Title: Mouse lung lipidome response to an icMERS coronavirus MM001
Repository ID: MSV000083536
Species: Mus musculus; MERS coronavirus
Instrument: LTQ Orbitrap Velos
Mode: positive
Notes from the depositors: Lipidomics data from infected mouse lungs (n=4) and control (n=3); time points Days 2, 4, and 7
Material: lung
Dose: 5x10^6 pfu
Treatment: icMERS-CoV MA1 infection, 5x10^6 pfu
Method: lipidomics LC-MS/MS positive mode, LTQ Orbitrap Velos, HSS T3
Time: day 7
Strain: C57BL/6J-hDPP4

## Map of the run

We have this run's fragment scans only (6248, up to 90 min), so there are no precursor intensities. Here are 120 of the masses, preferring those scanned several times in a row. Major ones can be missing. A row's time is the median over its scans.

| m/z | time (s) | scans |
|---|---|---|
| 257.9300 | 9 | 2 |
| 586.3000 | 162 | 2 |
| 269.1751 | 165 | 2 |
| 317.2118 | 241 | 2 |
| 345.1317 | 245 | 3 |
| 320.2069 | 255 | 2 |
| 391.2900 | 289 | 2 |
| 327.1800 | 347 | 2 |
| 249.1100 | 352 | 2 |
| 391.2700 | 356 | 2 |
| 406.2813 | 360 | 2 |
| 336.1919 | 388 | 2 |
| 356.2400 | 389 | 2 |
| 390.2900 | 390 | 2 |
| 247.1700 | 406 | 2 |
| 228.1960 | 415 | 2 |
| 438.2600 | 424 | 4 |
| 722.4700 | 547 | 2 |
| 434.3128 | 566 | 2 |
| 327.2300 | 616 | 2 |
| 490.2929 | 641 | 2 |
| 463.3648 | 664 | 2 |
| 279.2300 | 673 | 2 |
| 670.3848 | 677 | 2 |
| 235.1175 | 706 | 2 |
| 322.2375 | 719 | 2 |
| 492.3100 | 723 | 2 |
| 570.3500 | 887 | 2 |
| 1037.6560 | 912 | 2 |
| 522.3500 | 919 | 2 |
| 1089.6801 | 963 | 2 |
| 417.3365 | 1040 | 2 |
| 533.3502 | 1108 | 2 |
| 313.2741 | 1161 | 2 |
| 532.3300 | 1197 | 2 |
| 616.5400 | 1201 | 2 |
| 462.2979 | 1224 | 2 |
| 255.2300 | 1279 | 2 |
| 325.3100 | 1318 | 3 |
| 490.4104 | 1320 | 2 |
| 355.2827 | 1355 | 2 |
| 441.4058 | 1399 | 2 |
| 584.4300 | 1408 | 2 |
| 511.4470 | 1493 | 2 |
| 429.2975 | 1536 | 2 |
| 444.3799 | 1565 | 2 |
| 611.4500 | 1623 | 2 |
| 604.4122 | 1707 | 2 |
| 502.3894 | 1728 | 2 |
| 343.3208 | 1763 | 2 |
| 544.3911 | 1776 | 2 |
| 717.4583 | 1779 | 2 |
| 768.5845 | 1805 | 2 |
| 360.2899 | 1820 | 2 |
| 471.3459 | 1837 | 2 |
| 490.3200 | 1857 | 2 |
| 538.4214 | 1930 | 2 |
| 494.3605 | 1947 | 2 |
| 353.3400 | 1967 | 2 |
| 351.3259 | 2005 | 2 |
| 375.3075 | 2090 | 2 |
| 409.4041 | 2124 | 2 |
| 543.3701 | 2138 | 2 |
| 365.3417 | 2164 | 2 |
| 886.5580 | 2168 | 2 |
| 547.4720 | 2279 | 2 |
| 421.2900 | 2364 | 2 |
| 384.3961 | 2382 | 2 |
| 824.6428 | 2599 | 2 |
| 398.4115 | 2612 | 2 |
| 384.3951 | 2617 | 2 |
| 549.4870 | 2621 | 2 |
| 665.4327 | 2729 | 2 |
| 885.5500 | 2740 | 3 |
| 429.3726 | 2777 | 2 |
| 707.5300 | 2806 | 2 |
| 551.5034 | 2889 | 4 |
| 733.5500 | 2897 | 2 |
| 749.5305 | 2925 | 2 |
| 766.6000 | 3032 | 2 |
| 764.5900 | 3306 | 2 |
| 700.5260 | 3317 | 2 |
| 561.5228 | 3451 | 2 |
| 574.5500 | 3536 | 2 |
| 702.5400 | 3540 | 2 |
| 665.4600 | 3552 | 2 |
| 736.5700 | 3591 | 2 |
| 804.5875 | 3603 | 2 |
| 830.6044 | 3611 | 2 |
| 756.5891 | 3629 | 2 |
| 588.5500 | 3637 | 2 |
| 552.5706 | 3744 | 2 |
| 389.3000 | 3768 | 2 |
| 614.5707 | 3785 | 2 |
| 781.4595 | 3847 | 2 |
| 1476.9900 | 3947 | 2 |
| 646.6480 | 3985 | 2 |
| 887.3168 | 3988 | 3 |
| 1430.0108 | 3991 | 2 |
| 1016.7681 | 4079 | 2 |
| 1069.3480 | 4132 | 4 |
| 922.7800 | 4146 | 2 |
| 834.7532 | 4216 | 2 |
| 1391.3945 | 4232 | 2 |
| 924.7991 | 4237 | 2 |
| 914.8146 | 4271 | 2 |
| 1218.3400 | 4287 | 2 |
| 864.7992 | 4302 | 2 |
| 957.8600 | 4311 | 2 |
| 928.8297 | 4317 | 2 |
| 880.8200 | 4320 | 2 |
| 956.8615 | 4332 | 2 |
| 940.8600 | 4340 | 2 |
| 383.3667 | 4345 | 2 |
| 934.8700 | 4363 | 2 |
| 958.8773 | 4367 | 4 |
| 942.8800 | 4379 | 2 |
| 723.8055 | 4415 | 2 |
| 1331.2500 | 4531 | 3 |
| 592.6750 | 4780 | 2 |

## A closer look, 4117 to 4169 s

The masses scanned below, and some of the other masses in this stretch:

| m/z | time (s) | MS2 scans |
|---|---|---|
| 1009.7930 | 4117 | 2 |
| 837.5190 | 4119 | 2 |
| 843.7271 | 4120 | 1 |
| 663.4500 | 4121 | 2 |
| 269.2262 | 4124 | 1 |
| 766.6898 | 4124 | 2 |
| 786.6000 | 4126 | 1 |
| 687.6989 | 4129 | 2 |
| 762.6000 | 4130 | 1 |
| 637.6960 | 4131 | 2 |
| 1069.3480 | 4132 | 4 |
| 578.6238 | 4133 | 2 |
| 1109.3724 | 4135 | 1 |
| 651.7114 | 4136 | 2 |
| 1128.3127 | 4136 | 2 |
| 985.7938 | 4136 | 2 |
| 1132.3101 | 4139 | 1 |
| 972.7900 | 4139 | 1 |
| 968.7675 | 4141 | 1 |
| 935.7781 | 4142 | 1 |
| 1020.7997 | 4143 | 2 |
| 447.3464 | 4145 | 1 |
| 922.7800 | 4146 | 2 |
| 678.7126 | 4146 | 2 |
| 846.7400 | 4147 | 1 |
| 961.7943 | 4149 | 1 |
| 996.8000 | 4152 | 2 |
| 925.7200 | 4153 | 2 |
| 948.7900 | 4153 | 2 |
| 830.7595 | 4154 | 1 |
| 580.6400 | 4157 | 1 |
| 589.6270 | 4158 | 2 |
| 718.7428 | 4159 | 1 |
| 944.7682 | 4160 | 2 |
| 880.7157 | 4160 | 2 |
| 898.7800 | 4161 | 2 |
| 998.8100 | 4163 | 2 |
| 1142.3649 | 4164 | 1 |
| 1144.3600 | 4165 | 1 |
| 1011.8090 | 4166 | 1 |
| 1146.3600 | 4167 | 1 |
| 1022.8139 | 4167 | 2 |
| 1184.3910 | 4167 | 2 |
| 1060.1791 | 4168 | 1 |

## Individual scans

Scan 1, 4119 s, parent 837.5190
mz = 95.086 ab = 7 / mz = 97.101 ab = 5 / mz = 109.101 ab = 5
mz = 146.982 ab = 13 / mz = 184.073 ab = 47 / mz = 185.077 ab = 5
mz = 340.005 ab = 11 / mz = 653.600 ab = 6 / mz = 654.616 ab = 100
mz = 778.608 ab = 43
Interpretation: By mass alone: 109.101 C8H13+, 97.101 C7H13+, 95.086 C7H11+. No formula scored well. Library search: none.

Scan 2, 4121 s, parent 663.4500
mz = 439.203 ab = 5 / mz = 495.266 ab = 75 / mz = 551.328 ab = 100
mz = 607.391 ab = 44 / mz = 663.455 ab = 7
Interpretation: [M+H]+ of C42H63O4P, probably Tris(2,4-di-tert-butylphenyl)phosphate, CC(C)(C)c1ccc(OP(=O)(Oc2ccc(C(C)(C)C)cc2C(C)(C)C)Oc2ccc(C(C)(C)C)cc2C(C)(C)C)c(C(C)(C)C)c1. Class: Organic phosphoric acids and derivatives.
Ranked candidates for C42H63O4P [M+H]+:
Tris(2,4-di-tert-butylphenyl)phosphate, CC(C)(C)c1ccc(OP(=O)(Oc2ccc(C(C)(C)C)cc2C(C)(C)C)Oc2ccc(C(C)(C)C)cc2C(C)(C)C)c(C(C)(C)C)c1, p=79%
tris(3,5-ditert-butylphenyl) phosphate, CC(C)(C)c1cc(OP(=O)(Oc2cc(C(C)(C)C)cc(C(C)(C)C)c2)Oc2cc(C(C)(C)C)cc(C(C)(C)C)c2)cc(C(C)(C)C)c1, p=4%
not listed, p=17%
Fragment ions:
439.203 = C26H32O4P+
495.266 = C30H40O4P+ (loss of C12H24)
551.328 = C34H48O4P+ (loss of C8H16)
607.391 = C38H56O4P+ (loss of C4H8)
663.455 = C42H64O4P+ precursor

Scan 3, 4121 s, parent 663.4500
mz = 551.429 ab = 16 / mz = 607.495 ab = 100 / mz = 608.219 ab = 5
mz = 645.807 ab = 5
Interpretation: Composition C42H64O4P+; not identified further. This scan alone may not settle the call. Much of the strong signal is not assigned to this ion.

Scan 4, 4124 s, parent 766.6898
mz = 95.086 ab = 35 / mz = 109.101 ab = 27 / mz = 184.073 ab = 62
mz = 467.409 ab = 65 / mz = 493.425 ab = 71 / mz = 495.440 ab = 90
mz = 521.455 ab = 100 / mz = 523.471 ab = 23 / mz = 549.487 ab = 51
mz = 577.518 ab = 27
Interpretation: triacylglycerol; TG 44:1; C47H88O6; [M+NH4]+.
Fragment ions:
95.086 = C7H11+
109.101 = C8H13+
467.409 = C29H55O4+
493.425 = C31H57O4+
495.440 = C31H59O4+
521.455 = C33H61O4+
523.471 = C33H63O4+
549.487 = C35H65O4+
577.518 = C37H69O4+ (loss of C10H23NO2)

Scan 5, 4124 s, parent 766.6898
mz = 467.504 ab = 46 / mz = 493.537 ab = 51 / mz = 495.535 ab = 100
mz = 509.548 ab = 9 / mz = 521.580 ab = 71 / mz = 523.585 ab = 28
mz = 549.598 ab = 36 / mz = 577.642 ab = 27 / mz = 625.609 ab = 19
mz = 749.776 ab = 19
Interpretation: Composition C47H92NO6+; not identified further. Class: Glycerolipids. This scan alone may not settle the call.
Fragment ions:
493.537 = C34H69O+
523.585 = C36H75O+
549.598 = C38H77O+
625.609 = C40H81O4+ (loss of C7H11NO2)

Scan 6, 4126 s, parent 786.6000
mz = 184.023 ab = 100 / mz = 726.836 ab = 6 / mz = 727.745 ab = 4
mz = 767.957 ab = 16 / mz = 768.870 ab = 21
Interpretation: Best ion formula, uncertain: C44H85NO8P+.
Fragment ions:
184.023 = C7H6NO5+

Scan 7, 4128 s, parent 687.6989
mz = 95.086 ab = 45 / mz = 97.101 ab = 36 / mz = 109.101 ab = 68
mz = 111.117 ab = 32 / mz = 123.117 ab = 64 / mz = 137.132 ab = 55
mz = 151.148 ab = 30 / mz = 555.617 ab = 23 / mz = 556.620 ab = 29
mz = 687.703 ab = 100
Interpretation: Candidate ion formulas, none certain: C47H91O2+, score 0.88. Under C47H91O2+: assigned product ions: 151.148 C11H19+, 137.132 C10H17+, 123.117 C9H15+, 111.117 C8H15+, 109.101 C8H13+, 97.101 C7H13+, 95.086 C7H11+. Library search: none.

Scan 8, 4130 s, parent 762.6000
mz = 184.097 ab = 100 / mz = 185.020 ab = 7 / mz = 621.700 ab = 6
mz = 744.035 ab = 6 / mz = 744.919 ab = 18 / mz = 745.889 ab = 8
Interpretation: Likely the lipid PC 34:0 (C42H84NO8P, [M+H]+).
Fragment ions:
184.097 = C9H14NO3+
185.020 = C4H10O6P+

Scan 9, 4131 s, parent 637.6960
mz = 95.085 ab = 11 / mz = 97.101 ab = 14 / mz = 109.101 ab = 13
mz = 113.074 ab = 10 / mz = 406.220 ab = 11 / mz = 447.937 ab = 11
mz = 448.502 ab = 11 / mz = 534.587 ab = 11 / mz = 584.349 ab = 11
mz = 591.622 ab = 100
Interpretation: By mass alone: 109.101 C8H13+, 97.101 C7H13+, 95.085 C7H11+. No formula scored well. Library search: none.

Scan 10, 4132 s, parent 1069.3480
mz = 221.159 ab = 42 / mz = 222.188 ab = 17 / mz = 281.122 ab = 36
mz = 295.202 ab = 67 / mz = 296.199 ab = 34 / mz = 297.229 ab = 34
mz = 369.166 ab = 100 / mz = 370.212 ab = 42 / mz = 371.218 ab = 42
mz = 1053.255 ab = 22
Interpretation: Likely siloxane background ion. This scan alone may not settle the call.

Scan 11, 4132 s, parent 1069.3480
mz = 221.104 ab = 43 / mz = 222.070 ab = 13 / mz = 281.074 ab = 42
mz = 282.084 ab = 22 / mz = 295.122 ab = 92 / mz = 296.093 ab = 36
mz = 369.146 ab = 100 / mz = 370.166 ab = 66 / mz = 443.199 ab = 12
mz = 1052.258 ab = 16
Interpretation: Likely siloxane background ion. This scan alone may not settle the call.

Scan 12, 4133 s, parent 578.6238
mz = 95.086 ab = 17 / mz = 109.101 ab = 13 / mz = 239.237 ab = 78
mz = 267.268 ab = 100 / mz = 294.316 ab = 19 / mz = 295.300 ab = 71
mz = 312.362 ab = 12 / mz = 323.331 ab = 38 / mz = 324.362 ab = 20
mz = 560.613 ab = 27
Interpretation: Neutral losses: H2O to 560.613. Candidate ion formulas, none certain: C39H80NO+, score 0.82. The first would be C39H79NO as [M+H]+. Under C39H80NO+: fragments: 560.613 C39H78N+, 324.362 C22H46N+, 323.331 C22H43O+, 312.362 C21H46N+, 295.300 C20H39O+, 294.316 C20H40N+, 267.268 C18H35O+, 239.237 C16H31O+, 109.101 C8H13+, 95.086 C7H11+. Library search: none.

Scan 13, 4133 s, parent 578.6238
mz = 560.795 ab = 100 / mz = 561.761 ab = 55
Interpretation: Best ion formula, uncertain: C39H80NO+. This scan alone may not settle the call.

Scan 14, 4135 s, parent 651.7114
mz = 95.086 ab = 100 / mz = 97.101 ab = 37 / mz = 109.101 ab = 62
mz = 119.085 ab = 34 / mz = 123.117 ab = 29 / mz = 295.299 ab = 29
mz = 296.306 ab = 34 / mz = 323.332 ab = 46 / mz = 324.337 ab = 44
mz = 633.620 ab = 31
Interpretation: By mass alone: 123.117 C9H15+, 109.101 C8H13+, 97.101 C7H13+, 95.086 C7H11+. Candidate ion formulas, none certain: C43H91N2O+, score 0.19. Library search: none.

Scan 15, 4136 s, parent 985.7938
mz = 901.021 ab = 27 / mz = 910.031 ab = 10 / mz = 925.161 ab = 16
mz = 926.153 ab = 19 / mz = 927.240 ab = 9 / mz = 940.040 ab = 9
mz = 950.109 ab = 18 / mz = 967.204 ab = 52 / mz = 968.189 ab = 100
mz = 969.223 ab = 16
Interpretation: Best ion formula, uncertain: C63H105N2O6+. Another ion of the same compound would help confirm this.

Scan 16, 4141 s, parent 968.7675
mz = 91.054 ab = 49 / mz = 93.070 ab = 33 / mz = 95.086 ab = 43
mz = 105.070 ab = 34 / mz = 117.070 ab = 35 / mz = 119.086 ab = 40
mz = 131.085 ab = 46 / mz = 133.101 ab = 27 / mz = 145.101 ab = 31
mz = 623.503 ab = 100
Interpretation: [M+NH4]+ of TG 60:12, C63H98O6 (rule-based lipid annotation).
Fragment ions:
91.054 = C7H7+
93.070 = C7H9+
95.086 = C7H11+
105.070 = C8H9+
117.070 = C9H9+
119.086 = C9H11+
131.085 = C10H11+
133.101 = C10H13+
145.101 = C11H13+
623.503 = C41H67O4+

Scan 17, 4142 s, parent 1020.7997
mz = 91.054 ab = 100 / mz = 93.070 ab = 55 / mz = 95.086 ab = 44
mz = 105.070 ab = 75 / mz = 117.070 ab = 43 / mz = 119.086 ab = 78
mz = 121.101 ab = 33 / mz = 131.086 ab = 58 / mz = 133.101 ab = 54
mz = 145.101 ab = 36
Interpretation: Likely formula C67H102O6 ([M+NH4]+, ion C67H106NO6+). Class: Glycerolipids.
Fragment ions:
91.054 = C7H7+
93.070 = C7H9+
95.086 = C7H11+
105.070 = C8H9+
117.070 = C9H9+
119.086 = C9H11+
121.101 = C9H13+
131.086 = C10H11+
133.101 = C10H13+
145.101 = C11H13+

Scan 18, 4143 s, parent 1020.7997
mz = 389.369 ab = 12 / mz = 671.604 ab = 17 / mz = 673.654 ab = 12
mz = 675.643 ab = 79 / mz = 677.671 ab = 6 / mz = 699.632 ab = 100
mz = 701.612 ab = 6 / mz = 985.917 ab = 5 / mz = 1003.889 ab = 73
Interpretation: Best ion formula, uncertain: C67H106NO6+.
Fragment ions:
675.643 = C48H83O+
699.632 = C46H83O4+
701.612 = C45H81O5+

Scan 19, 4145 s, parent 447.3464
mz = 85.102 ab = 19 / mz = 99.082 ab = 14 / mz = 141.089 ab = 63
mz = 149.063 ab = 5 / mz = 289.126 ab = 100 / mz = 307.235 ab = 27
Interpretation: Likely formula C28H46O4 ([M+H]+, ion C28H47O4+). Much of the strong signal is not assigned to this ion.

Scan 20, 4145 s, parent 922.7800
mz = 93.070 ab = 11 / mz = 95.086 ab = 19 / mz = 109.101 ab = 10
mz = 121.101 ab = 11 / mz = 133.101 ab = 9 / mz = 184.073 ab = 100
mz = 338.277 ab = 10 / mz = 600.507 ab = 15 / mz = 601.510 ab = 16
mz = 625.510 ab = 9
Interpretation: By mass alone: 133.101 C10H13+, 121.101 C9H13+, 109.101 C8H13+, 95.086 C7H11+, 93.070 C7H9+. No formula scored well. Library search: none.

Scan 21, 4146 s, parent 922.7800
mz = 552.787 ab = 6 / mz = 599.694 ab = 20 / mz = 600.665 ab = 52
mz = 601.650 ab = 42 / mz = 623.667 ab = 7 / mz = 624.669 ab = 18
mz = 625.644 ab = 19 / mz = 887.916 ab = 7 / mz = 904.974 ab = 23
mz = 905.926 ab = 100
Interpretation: Best ion formula, uncertain: C59H104NO6+. This scan alone may not settle the call.

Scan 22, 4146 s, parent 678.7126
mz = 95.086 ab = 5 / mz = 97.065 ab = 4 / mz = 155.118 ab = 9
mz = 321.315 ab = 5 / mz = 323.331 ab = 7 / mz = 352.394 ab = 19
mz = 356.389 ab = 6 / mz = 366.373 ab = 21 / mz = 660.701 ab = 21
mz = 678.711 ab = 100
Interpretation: Neutral losses: H2O to 660.701. By mass alone: 95.086 C7H11+. No formula scored well. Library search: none.

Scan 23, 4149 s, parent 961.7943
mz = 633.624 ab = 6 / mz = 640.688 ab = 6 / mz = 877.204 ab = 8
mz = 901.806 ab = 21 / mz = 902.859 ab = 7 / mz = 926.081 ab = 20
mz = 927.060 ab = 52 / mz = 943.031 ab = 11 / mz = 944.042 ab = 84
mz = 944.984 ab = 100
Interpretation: Best ion formula, uncertain: C61H105N2O6+. Another ion of the same compound would help confirm this. Much of the strong signal is not assigned to this ion.

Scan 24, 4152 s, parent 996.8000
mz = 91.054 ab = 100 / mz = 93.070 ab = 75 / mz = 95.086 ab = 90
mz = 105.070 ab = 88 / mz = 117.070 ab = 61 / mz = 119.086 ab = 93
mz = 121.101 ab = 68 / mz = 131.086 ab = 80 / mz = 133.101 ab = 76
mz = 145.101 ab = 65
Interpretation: Tentative: TG 62:12 (C65H102O6, [M+NH4]+). (triacylglycerol).
Fragment ions:
91.054 = C7H7+
93.070 = C7H9+
95.086 = C7H11+
105.070 = C8H9+
117.070 = C9H9+
119.086 = C9H11+
121.101 = C9H13+
131.086 = C10H11+
133.101 = C10H13+
145.101 = C11H13+

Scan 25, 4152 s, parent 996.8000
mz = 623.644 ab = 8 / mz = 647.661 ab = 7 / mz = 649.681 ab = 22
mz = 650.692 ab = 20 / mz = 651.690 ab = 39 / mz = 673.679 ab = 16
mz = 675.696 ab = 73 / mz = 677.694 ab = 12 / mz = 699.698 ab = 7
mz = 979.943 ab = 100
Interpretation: Composition C65H106NO6+; not identified further. This scan alone may not settle the call.

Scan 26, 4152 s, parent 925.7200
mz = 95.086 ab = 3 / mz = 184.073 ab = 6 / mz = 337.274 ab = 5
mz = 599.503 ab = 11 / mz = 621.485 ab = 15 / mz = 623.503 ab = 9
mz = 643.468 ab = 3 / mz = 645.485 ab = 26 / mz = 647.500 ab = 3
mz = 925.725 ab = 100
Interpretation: Likely formula C59H98O6 ([M+Na]+, ion C59H98NaO6+). Class: Glycerolipids.
Fragment ions:
95.086 = C7H11+
925.725 = C59H98NaO6+ precursor

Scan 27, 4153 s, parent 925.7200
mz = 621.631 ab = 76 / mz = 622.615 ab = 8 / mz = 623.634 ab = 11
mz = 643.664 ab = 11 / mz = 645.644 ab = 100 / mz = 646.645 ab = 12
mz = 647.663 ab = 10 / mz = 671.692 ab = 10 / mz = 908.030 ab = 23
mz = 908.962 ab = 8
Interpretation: Composition C59H98NaO6+; not identified further. This scan alone may not settle the call.

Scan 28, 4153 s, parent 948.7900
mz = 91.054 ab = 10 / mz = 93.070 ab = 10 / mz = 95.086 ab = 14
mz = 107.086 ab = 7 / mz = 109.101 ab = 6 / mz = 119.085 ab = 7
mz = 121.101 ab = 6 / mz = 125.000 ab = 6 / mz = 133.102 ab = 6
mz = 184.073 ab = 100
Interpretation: By mass alone: 133.102 C10H13+, 121.101 C9H13+, 119.085 C9H11+, 109.101 C8H13+, 107.086 C8H11+, 95.086 C7H11+, 93.070 C7H9+, 91.054 C7H7+. No formula scored well. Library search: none.

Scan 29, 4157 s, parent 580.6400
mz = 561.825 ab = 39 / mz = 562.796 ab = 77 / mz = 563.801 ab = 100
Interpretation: Likely inorganic or metal-containing ion.

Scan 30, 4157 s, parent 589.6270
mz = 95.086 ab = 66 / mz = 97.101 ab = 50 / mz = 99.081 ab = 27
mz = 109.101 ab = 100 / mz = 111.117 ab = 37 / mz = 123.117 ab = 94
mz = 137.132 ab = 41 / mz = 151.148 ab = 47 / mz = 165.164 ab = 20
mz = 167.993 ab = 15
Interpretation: Best ion formula, uncertain: C41H81O+.
Fragment ions:
95.086 = C7H11+
97.101 = C7H13+
99.081 = C6H11O+
109.101 = C8H13+
111.117 = C8H15+
123.117 = C9H15+
137.132 = C10H17+
151.148 = C11H19+
165.164 = C12H21+

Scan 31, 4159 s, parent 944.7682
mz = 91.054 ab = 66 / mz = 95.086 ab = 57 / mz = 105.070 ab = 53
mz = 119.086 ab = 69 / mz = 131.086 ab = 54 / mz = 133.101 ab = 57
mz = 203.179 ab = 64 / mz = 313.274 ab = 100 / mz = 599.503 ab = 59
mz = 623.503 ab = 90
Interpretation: triacylglycerol; TG 58:10; C61H98O6; [M+NH4]+. Sum composition; the individual chains are not resolved.
Fragment ions:
91.054 = C7H7+
95.086 = C7H11+
105.070 = C8H9+
119.086 = C9H11+
131.086 = C10H11+
133.101 = C10H13+
203.179 = C15H23+
313.274 = C19H37O3+
599.503 = C39H67O4+
623.503 = C41H67O4+

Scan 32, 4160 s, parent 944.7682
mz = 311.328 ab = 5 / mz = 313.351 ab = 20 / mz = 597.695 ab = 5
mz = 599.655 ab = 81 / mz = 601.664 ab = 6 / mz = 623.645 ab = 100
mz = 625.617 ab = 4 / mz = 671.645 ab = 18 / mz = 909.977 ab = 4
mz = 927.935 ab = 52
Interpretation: Best ion formula, uncertain: C61H102NO6+.

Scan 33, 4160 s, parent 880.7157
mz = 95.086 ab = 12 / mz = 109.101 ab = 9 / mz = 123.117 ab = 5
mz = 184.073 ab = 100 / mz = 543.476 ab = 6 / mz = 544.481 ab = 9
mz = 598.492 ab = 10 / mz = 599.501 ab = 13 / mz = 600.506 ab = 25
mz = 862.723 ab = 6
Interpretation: Level 3: PC O-44:4 | C52H98NO7P | [M+H]+. Sum composition; the individual chains are not resolved.
Fragment ions:
95.086 = C7H11+
109.101 = C8H13+
123.117 = C9H15+
184.073 = C5H15NO4P+
543.476 = C36H63O3+
598.492 = C35H69NO4P+
599.501 = C39H67O4+

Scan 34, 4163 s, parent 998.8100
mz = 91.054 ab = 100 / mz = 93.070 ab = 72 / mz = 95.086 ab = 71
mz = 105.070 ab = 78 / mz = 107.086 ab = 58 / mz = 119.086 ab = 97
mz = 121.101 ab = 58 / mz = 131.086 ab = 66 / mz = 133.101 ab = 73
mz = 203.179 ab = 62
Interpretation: The ion is best explained as C65H108NO6+.
Fragment ions:
91.054 = C7H7+
93.070 = C7H9+
95.086 = C7H11+
105.070 = C8H9+
107.086 = C8H11+
119.086 = C9H11+
121.101 = C9H13+
131.086 = C10H11+
133.101 = C10H13+
203.179 = C15H23+

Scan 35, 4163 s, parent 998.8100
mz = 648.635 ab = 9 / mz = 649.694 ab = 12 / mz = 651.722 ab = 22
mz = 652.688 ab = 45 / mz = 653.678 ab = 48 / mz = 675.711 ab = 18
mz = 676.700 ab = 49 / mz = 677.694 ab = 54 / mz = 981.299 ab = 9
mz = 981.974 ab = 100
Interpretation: Best ion formula, uncertain: C65H106NO6+. The selected precursor is its M+2 isotope peak.

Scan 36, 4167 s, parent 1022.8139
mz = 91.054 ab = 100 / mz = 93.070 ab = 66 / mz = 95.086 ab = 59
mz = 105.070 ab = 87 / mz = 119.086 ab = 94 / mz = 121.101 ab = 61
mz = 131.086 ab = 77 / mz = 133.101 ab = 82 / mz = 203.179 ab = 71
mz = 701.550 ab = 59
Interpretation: Formula only (level 4): C67H104O6, [M+NH4]+.
Fragment ions:
91.054 = C7H7+
93.070 = C7H9+
95.086 = C7H11+
105.070 = C8H9+
119.086 = C9H11+
121.101 = C9H13+
131.086 = C10H11+
133.101 = C10H13+
203.179 = C15H23+
701.550 = C47H73O4+

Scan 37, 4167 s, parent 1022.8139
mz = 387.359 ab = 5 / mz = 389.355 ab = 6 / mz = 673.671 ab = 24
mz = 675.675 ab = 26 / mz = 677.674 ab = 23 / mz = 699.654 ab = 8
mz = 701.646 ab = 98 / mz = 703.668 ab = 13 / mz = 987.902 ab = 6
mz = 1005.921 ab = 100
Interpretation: Best ion formula, uncertain: C67H108NO6+.

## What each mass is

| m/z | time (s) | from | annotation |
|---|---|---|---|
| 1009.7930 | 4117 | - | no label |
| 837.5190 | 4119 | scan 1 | no label |
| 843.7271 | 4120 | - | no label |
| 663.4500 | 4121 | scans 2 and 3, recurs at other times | likely Tris(2,4-di-tert-butylphenyl)phosphate, C42H63O4P [M+H]+, usually a lab contaminant (perhaps background, or a peak's tail) |
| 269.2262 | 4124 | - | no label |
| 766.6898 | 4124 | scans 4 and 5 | TG 44:1, C47H88O6 [M+NH4]+ |
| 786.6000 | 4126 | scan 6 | tentatively C44H85NO8P+ |
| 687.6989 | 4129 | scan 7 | no label |
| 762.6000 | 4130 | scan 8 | likely PC 34:0, C42H84NO8P [M+H]+ |
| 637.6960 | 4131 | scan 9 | no label |
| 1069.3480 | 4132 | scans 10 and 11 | probably a siloxane background ion |
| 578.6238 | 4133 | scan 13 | tentatively C39H80NO+ |
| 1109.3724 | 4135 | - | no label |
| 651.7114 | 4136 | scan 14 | no label |
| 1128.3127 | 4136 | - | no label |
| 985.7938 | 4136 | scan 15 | tentatively C63H105N2O6+ |
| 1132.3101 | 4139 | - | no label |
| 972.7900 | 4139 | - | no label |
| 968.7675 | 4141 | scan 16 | TG 60:12, C63H98O6 [M+NH4]+ |
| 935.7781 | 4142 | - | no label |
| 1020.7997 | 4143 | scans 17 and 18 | probably C67H102O6 [M+NH4]+ |
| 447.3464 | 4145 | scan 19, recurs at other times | probably C28H46O4 [M+H]+ (the spectrum may be mixed) (perhaps background, or a peak's tail) |
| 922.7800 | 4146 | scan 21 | tentatively C59H104NO6+ |
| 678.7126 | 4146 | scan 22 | no label |
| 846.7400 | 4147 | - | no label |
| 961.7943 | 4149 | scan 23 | tentatively C61H105N2O6+ (the spectrum may be mixed) |
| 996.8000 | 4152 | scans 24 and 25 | tentatively TG 62:12 or an isomer, C65H102O6 [M+NH4]+ |
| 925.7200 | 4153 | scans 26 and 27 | probably C59H98O6 [M+Na]+ |
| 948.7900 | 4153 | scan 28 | no label |
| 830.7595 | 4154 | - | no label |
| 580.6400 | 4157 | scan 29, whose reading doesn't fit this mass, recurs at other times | no label (perhaps background, or a peak's tail) |
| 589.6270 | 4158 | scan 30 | tentatively C41H81O+ |
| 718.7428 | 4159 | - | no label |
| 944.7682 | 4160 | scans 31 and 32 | TG 58:10, C61H98O6 [M+NH4]+ |
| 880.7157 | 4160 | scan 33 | PC O-44:4, C52H98NO7P [M+H]+ |
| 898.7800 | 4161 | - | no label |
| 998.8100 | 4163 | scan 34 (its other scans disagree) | C65H108NO6+ |
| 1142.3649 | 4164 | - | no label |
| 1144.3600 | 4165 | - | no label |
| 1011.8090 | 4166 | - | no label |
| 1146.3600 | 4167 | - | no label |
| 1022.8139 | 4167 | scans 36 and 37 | probably C67H104O6 [M+NH4]+ |
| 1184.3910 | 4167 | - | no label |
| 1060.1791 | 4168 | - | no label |